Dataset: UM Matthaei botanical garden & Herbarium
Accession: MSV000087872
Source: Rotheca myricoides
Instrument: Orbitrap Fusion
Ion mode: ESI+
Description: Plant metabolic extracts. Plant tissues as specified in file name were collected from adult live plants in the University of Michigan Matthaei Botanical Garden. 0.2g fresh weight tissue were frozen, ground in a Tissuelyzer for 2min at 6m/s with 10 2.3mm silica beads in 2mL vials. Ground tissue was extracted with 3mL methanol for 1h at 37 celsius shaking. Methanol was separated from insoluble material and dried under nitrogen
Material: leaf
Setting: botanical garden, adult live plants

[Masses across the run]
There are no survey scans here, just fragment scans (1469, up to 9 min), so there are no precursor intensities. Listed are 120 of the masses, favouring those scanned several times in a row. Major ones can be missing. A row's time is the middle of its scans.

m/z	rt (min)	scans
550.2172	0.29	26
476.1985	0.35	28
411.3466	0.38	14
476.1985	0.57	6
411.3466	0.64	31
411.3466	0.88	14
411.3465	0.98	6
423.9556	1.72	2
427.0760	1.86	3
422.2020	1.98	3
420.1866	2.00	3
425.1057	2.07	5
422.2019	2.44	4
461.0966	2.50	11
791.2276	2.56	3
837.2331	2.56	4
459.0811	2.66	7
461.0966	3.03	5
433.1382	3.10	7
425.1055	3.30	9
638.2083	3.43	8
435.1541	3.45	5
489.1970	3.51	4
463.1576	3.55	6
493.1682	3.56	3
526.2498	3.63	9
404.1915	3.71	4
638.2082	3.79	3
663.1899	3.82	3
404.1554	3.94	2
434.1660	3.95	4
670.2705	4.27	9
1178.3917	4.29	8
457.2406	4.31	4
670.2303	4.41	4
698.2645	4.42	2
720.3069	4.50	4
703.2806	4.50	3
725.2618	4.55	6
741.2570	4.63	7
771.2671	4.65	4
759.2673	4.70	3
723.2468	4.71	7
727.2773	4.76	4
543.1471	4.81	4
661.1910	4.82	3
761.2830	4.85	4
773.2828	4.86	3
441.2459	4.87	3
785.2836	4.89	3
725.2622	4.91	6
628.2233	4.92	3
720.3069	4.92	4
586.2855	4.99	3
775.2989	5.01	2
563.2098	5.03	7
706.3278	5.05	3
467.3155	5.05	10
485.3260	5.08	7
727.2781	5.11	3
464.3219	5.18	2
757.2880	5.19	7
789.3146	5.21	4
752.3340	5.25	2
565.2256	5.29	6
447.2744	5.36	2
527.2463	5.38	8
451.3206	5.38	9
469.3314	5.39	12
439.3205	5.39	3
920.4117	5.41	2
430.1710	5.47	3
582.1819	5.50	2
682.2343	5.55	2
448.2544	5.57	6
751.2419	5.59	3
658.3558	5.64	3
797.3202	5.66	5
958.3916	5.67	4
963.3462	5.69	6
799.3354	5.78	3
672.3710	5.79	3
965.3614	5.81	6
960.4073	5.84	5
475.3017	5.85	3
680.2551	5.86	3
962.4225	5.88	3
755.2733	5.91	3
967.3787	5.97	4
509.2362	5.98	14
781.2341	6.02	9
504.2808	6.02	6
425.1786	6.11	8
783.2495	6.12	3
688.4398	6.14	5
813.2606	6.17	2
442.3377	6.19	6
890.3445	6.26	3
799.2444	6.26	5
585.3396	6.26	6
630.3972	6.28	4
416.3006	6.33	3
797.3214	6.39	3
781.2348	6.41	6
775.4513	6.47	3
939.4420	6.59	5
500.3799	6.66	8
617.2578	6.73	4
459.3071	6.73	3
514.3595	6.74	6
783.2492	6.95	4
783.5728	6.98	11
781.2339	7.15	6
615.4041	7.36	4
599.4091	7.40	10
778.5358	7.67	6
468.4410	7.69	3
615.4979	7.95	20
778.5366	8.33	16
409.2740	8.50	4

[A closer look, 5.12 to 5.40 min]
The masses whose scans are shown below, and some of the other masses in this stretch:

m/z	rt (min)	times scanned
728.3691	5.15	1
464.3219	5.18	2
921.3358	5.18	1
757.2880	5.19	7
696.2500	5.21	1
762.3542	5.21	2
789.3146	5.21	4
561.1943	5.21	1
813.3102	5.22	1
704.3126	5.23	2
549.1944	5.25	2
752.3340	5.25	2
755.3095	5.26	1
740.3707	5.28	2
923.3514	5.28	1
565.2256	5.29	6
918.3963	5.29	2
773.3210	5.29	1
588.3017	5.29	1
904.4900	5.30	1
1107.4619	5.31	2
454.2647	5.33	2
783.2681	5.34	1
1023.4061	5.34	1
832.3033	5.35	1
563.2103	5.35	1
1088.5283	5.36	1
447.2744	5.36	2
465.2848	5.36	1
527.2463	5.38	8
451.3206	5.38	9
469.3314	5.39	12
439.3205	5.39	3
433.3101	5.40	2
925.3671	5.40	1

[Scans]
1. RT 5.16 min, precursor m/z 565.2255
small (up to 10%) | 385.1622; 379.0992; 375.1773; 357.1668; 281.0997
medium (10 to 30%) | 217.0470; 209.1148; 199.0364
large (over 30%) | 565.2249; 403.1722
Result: C26H38NaO12+; most likely C26H38O12 as [M+Na]+. No structure assigned.
Peaks:
- m/z 565.2249 C26H38NaO12+ precursor
- m/z 403.1722 C20H28NaO7+
- m/z 385.1622 C20H26NaO6+
- m/z 379.0992 C16H20NaO9+
- m/z 375.1773 C19H28NaO6+
- m/z 357.1668 C19H26NaO5+
- m/z 281.0997 C12H18NaO6+
- m/z 217.0470 C10H10NaO4+
- m/z 209.1148 C10H18NaO3+
- m/z 199.0364 C10H8NaO3+

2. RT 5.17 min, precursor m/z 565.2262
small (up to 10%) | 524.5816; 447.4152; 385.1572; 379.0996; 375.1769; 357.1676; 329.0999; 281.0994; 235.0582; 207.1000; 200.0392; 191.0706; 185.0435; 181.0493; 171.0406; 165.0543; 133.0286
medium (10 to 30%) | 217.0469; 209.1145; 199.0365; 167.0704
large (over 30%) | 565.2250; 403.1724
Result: C26H38NaO12+; most likely C26H38O12 as [M+Na]+. No structure assigned.
Peaks:
- m/z 565.2250 C26H38NaO12+ precursor
- m/z 403.1724 C20H28NaO7+
- m/z 379.0996 C16H20NaO9+
- m/z 375.1769 C19H28NaO6+
- m/z 357.1676 C19H26NaO5+
- m/z 329.0999 C16H18NaO6+
- m/z 217.0469 C10H10NaO4+
- m/z 209.1145 C10H18NaO3+
- m/z 199.0365 C10H8NaO3+
- m/z 191.0706 C11H11O3+
- m/z 181.0493 C9H9O4+
- m/z 167.0704 C9H11O3+
- m/z 165.0543 C9H9O3+
- m/z 133.0286 C8H5O2+

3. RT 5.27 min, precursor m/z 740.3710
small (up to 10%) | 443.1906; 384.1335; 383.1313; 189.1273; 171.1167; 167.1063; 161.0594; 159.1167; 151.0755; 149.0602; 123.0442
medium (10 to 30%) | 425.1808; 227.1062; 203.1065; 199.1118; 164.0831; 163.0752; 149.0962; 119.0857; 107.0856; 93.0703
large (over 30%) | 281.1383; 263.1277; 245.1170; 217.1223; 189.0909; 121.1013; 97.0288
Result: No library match. Formula: undetermined. Small ions: 171.1167 C13H15+, 159.1167 C12H15+, 123.0442 C7H7O2+, 121.1013 C9H13+, 119.0857 C9H11+, 107.0856 C8H11+, 97.0288 C5H5O2+, 93.0703 C7H9+.

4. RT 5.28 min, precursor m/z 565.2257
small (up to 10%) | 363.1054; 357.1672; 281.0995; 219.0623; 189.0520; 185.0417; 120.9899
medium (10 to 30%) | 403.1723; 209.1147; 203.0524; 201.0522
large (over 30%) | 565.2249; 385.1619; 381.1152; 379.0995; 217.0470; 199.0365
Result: C26H38NaO12+; most likely C26H38O12 as [M+Na]+. No structure assigned. Class: Prenol lipids.
Peaks:
- m/z 565.2249 C26H38NaO12+ precursor
- m/z 403.1723 C20H28NaO7+
- m/z 385.1619 C20H26NaO6+
- m/z 381.1152 C16H22NaO9+
- m/z 379.0995 C16H20NaO9+
- m/z 363.1054 C16H20NaO8+
- m/z 281.0995 C12H18NaO6+
- m/z 219.0623 C10H12NaO4+
- m/z 217.0470 C10H10NaO4+
- m/z 209.1147 C10H18NaO3+
- m/z 203.0524 C6H12NaO6+
- m/z 201.0522 C10H10NaO3+
- m/z 199.0365 C10H8NaO3+
- m/z 189.0520 C9H10NaO3+
- m/z 185.0417 C6H10NaO5+
- m/z 120.9899 C4H2NaO3+
Structure candidates for C26H38O12 [M+Na]+, most likely first:
- CC(=CCCC(C)CCO)C(=O)OCC1=CCC2C(C(=O)O)=COC(OC3OC(CO)C(O)C(O)C3O)C12: 8%
- CC(=CCCC(C)CCO)C(=O)OCC1=CCC2(O)C(C=O)=COC(OC3OC(CO)C(O)C(O)C3O)C12 (in silico): 5%
- C=CC1C(OC2OC(CO)C(O)C(O)C2O)OC=C2C(=O)OC(OC(=O)C(C)=CCCC(C)CCO)CC21: 5%
- none of these: 82%

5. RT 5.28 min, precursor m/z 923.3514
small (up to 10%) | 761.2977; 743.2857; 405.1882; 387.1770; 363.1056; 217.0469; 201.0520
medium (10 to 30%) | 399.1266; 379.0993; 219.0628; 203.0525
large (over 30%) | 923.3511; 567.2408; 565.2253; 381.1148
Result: Best ion formula, uncertain: C42H60NaO21+.
Peaks:
- m/z 923.3511 C42H60NaO21+ precursor
- m/z 761.2977 C36H50NaO16+
- m/z 743.2857 C36H48NaO15+
- m/z 567.2408 C26H40NaO12+
- m/z 565.2253 C26H38NaO12+
- m/z 405.1882 C20H30NaO7+
- m/z 399.1266 C16H24NaO10+
- m/z 387.1770 C20H28NaO6+
- m/z 381.1148 C16H22NaO9+
- m/z 379.0993 C16H20NaO9+
- m/z 363.1056 C16H20NaO8+
- m/z 219.0628 C10H12NaO4+
- m/z 217.0469 C10H10NaO4+
- m/z 203.0525 C6H12NaO6+
- m/z 201.0520 C10H10NaO3+

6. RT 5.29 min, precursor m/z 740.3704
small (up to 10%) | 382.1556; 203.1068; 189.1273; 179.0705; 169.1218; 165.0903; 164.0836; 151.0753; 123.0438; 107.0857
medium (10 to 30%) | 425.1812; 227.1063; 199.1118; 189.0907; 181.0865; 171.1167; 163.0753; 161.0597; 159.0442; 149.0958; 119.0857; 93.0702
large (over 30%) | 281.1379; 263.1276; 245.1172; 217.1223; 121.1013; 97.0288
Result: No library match. Tentative formulas, best first: C33H58NO17+ 0.70. Top candidate: [M+NH4]+ of C33H54O17. Assuming C33H58NO17+: fragment formulas: 281.1379 C15H21O5+, 263.1276 C15H19O4+, 245.1172 C15H17O3+, 227.1063 C15H15O2+, 217.1223 C14H17O2+, 203.1068 C13H15O2+, 199.1118 C14H15O+, 189.1273 C13H17O+, 189.0907 C12H13O2+, 181.0865 C10H13O3+, 179.0705 C10H11O3+, 171.1167 C13H15+, 169.1218 C10H17O2+, 165.0903 C10H13O2+, 163.0753 C10H11O2+, 161.0597 C10H9O2+, 159.0442 C10H7O2+, 151.0753 C9H11O2+, 149.0958 C10H13O+, 123.0438 C7H7O2+, 121.1013 C9H13+, 119.0857 C9H11+, 107.0857 C8H11+, 97.0288 C5H5O2+, 93.0702 C7H9+.

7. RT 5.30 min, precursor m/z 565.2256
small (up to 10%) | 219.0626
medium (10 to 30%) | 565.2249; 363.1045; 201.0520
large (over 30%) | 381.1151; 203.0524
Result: C26H38NaO12+; most likely C26H38O12 as [M+Na]+. No structure assigned. Class: Prenol lipids.
Peaks:
- m/z 565.2249 C26H38NaO12+ precursor
- m/z 381.1151 C16H22NaO9+
- m/z 363.1045 C16H20NaO8+
- m/z 219.0626 C10H12NaO4+
- m/z 203.0524 C6H12NaO6+
- m/z 201.0520 C10H10NaO3+

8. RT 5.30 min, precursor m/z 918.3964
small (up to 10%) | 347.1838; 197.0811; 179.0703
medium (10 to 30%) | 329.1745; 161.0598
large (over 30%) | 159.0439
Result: C42H64NO21+; most likely C42H60O21 as [M+NH4]+. No structure assigned.
Peaks:
- m/z 329.1745 C20H25O4+
- m/z 197.0811 C10H13O4+
- m/z 179.0703 C10H11O3+
- m/z 161.0598 C10H9O2+
- m/z 159.0439 C10H7O2+

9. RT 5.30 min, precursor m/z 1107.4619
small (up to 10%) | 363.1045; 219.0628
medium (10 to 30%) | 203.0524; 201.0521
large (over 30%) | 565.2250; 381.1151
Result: Elutes with scan 1, and together they fit one molecule, C26H38O12, as [M+Na]+ there and [2M+Na]+ here. That would make the ion C52H76NaO24+.
Peaks:
- m/z 381.1151 C16H22NaO9+
- m/z 363.1045 C16H20NaO8+
- m/z 203.0524 C6H12NaO6+
- m/z 201.0521 C10H10NaO3+

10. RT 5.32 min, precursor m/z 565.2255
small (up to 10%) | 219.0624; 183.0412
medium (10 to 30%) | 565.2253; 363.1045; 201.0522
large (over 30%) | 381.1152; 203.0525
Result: C26H38NaO12+; most likely C26H38O12 as [M+Na]+. No structure assigned. Class: Prenol lipids.
Peaks:
- m/z 565.2253 C26H38NaO12+ precursor
- m/z 381.1152 C16H22NaO9+
- m/z 363.1045 C16H20NaO8+
- m/z 219.0624 C10H12NaO4+
- m/z 203.0525 C6H12NaO6+
- m/z 201.0522 C10H10NaO3+

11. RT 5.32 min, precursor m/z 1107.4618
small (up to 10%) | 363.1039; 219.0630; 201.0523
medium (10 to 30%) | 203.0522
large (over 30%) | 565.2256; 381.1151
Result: Elutes with scan 1, and the two masses fit one molecule, C26H38O12, as [M+Na]+ there and [2M+Na]+ here. So this ion is probably C52H76NaO24+.
Peaks:
- m/z 381.1151 C16H22NaO9+
- m/z 203.0522 C6H12NaO6+
- m/z 201.0523 C10H10NaO3+

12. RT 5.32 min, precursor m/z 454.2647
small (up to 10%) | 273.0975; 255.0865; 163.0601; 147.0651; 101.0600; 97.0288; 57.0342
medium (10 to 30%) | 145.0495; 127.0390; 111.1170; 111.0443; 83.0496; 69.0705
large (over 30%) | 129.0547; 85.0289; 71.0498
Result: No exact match. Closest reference: 1-Octen-3-yl primeveroside, C=CC(CCCCC)OC1OC(COC2OCC(O)C(O)C2O)C(O)C(O)C1O ([M+NH4]+ 440.2490), shifted by +14.0157 (+CH2). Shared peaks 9, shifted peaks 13. Likely C20H36O10, observed as [M+NH4]+. The scaffold is a hypothesis.
Peaks:
- m/z 163.0601 C6H11O5+
- m/z 147.0651 C6H11O4+
- m/z 145.0495 C6H9O4+
- m/z 129.0547 C6H9O3+
- m/z 127.0390 C6H7O3+
- m/z 111.1170 C8H15+
- m/z 111.0443 C6H7O2+
- m/z 97.0288 C5H5O2+
- m/z 85.0289 C4H5O2+
- m/z 83.0496 C5H7O+
- m/z 71.0498 C4H7O+
- m/z 69.0705 C5H9+
- m/z 57.0342 C3H5O+

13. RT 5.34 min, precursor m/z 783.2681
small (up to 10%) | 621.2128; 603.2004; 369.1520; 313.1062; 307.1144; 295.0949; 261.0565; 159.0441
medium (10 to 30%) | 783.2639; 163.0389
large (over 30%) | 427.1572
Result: Best ion formula, uncertain: C34H48NaO19+.
Peaks:
- m/z 783.2639 C34H48NaO19+ precursor
- m/z 427.1572 C18H28NaO10+
- m/z 369.1520 C16H26NaO8+
- m/z 307.1144 C14H20NaO6+
- m/z 163.0389 C9H7O3+
- m/z 159.0441 C10H7O2+

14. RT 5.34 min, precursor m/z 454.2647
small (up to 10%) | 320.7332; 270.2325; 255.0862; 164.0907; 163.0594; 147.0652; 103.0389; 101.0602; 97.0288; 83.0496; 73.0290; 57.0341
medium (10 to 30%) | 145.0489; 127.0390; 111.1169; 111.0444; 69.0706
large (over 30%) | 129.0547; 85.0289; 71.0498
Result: C20H40NO10+; most likely C20H36O10 as [M+NH4]+. No structure assigned. Class: Fatty Acyls.
Peaks:
- m/z 163.0594 C6H11O5+
- m/z 147.0652 C6H11O4+
- m/z 145.0489 C6H9O4+
- m/z 129.0547 C6H9O3+
- m/z 127.0390 C6H7O3+
- m/z 111.1169 C8H15+
- m/z 111.0444 C6H7O2+
- m/z 101.0602 C5H9O2+
- m/z 97.0288 C5H5O2+
- m/z 85.0289 C4H5O2+
- m/z 83.0496 C5H7O+
- m/z 73.0290 C3H5O2+
- m/z 71.0498 C4H7O+
- m/z 69.0706 C5H9+
Structure candidates for C20H36O10 [M+NH4]+, most likely first:
- C=CC(CCCCC)OC1OC(COC2OC(C)C(O)C(O)C2O)C(O)C(O)C1O: 10%
- none of these: 90%

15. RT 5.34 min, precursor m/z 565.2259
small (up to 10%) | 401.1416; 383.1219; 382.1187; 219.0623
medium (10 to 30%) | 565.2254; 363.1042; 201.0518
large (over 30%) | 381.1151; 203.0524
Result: C26H38NaO12+; most likely C26H38O12 as [M+Na]+. No structure assigned. Class: Prenol lipids.
Peaks:
- m/z 565.2254 C26H38NaO12+ precursor
- m/z 401.1416 C16H26NaO10+
- m/z 381.1151 C16H22NaO9+
- m/z 363.1042 C16H20NaO8+
- m/z 219.0623 C10H12NaO4+
- m/z 203.0524 C6H12NaO6+
- m/z 201.0518 C10H10NaO3+

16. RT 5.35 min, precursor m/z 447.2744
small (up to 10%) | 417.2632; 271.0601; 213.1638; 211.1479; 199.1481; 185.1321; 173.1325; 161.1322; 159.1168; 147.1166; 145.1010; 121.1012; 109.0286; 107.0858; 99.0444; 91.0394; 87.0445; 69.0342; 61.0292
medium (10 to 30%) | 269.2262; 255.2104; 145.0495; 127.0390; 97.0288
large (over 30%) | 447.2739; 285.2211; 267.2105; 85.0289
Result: Composition C26H39O6+; not identified further.
Peaks:
- m/z 447.2739 C26H39O6+ precursor
- m/z 285.2211 C20H29O+
- m/z 269.2262 C20H29+
- m/z 267.2105 C20H27+
- m/z 255.2104 C19H27+
- m/z 211.1479 C16H19+
- m/z 199.1481 C15H19+
- m/z 173.1325 C13H17+
- m/z 159.1168 C12H15+
- m/z 147.1166 C11H15+
- m/z 145.0495 C6H9O4+
- m/z 127.0390 C6H7O3+
- m/z 107.0858 C8H11+
- m/z 97.0288 C5H5O2+
- m/z 91.0394 C3H7O3+
- m/z 87.0445 C4H7O2+
- m/z 85.0289 C4H5O2+
- m/z 69.0342 C4H5O+

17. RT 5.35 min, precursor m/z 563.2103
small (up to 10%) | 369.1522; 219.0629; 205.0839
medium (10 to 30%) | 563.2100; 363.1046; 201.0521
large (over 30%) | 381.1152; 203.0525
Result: C26H36NaO12+; most likely C26H36O12 as [M+Na]+. No structure assigned. Class: Prenol lipids.
Peaks:
- m/z 563.2100 C26H36NaO12+ precursor
- m/z 381.1152 C16H22NaO9+
- m/z 369.1522 C16H26NaO8+
- m/z 363.1046 C16H20NaO8+
- m/z 219.0629 C10H12NaO4+
- m/z 203.0525 C6H12NaO6+
- m/z 201.0521 C10H10NaO3+

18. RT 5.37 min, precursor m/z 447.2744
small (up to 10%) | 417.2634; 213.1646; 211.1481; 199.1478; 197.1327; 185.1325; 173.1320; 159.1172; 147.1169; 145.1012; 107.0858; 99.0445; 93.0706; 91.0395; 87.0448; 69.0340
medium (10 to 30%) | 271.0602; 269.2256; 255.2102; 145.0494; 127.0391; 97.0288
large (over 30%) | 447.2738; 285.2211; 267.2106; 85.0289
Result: Composition C26H39O6+; not identified further.
Peaks:
- m/z 447.2738 C26H39O6+ precursor
- m/z 285.2211 C20H29O+
- m/z 269.2256 C20H29+
- m/z 267.2106 C20H27+
- m/z 255.2102 C19H27+
- m/z 211.1481 C16H19+
- m/z 199.1478 C15H19+
- m/z 159.1172 C12H15+
- m/z 145.1012 C11H13+
- m/z 145.0494 C6H9O4+
- m/z 127.0391 C6H7O3+
- m/z 107.0858 C8H11+
- m/z 97.0288 C5H5O2+
- m/z 91.0395 C3H7O3+
- m/z 87.0448 C4H7O2+
- m/z 85.0289 C4H5O2+
- m/z 69.0340 C4H5O+

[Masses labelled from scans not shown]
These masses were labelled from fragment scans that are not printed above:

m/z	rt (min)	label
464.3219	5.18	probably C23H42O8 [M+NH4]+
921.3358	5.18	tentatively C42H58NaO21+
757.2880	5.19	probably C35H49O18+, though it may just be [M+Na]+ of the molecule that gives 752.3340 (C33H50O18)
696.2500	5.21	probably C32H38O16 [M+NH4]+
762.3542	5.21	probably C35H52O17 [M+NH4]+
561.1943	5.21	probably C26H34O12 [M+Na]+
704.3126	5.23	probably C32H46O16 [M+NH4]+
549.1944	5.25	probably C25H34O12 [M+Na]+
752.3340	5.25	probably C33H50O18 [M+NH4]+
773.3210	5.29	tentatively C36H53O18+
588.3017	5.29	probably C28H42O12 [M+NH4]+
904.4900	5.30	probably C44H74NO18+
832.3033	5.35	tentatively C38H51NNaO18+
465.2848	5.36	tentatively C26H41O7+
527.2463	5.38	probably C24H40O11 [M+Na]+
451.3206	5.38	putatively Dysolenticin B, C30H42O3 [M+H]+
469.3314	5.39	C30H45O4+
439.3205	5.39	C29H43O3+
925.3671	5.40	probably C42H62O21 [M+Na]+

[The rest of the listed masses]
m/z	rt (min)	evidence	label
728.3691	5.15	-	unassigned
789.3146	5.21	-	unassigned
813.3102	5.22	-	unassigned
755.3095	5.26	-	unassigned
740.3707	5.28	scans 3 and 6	unassigned
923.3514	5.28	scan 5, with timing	probably [M+Na]+ of the molecule that gives 918.3963 (C42H60O21)
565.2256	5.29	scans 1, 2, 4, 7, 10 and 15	probably C26H38O12 [M+Na]+
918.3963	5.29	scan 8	probably C42H60O21 [M+NH4]+
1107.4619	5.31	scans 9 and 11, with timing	probably [2M+Na]+ of the molecule that gives 565.2256 (C26H38O12)
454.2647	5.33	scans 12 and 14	probably C20H36O10 [M+NH4]+
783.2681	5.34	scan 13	tentatively C34H48NaO19+
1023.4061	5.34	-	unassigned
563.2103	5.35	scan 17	probably C26H36O12 [M+Na]+
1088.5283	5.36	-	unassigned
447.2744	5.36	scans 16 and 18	C26H39O6+
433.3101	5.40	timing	probably [M+H-H2O]+ of the molecule that gives 451.3206 (putatively Dysolenticin B)

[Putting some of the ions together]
- At 5.29 min, 2 masses probably come from one molecule, C26H38O12: 565.2256 [M+Na]+ and 1107.4619 [2M+Na]+.
- At 5.29 min, 2 masses probably come from one molecule, C42H60O21: 918.3963 [M+NH4]+ and 923.3514 [M+Na]+.
- At 5.38 min, 2 masses probably come from one molecule, putatively Dysolenticin B (C30H42O3): 451.3206 [M+H]+ and 433.3101 [M+H-H2O]+.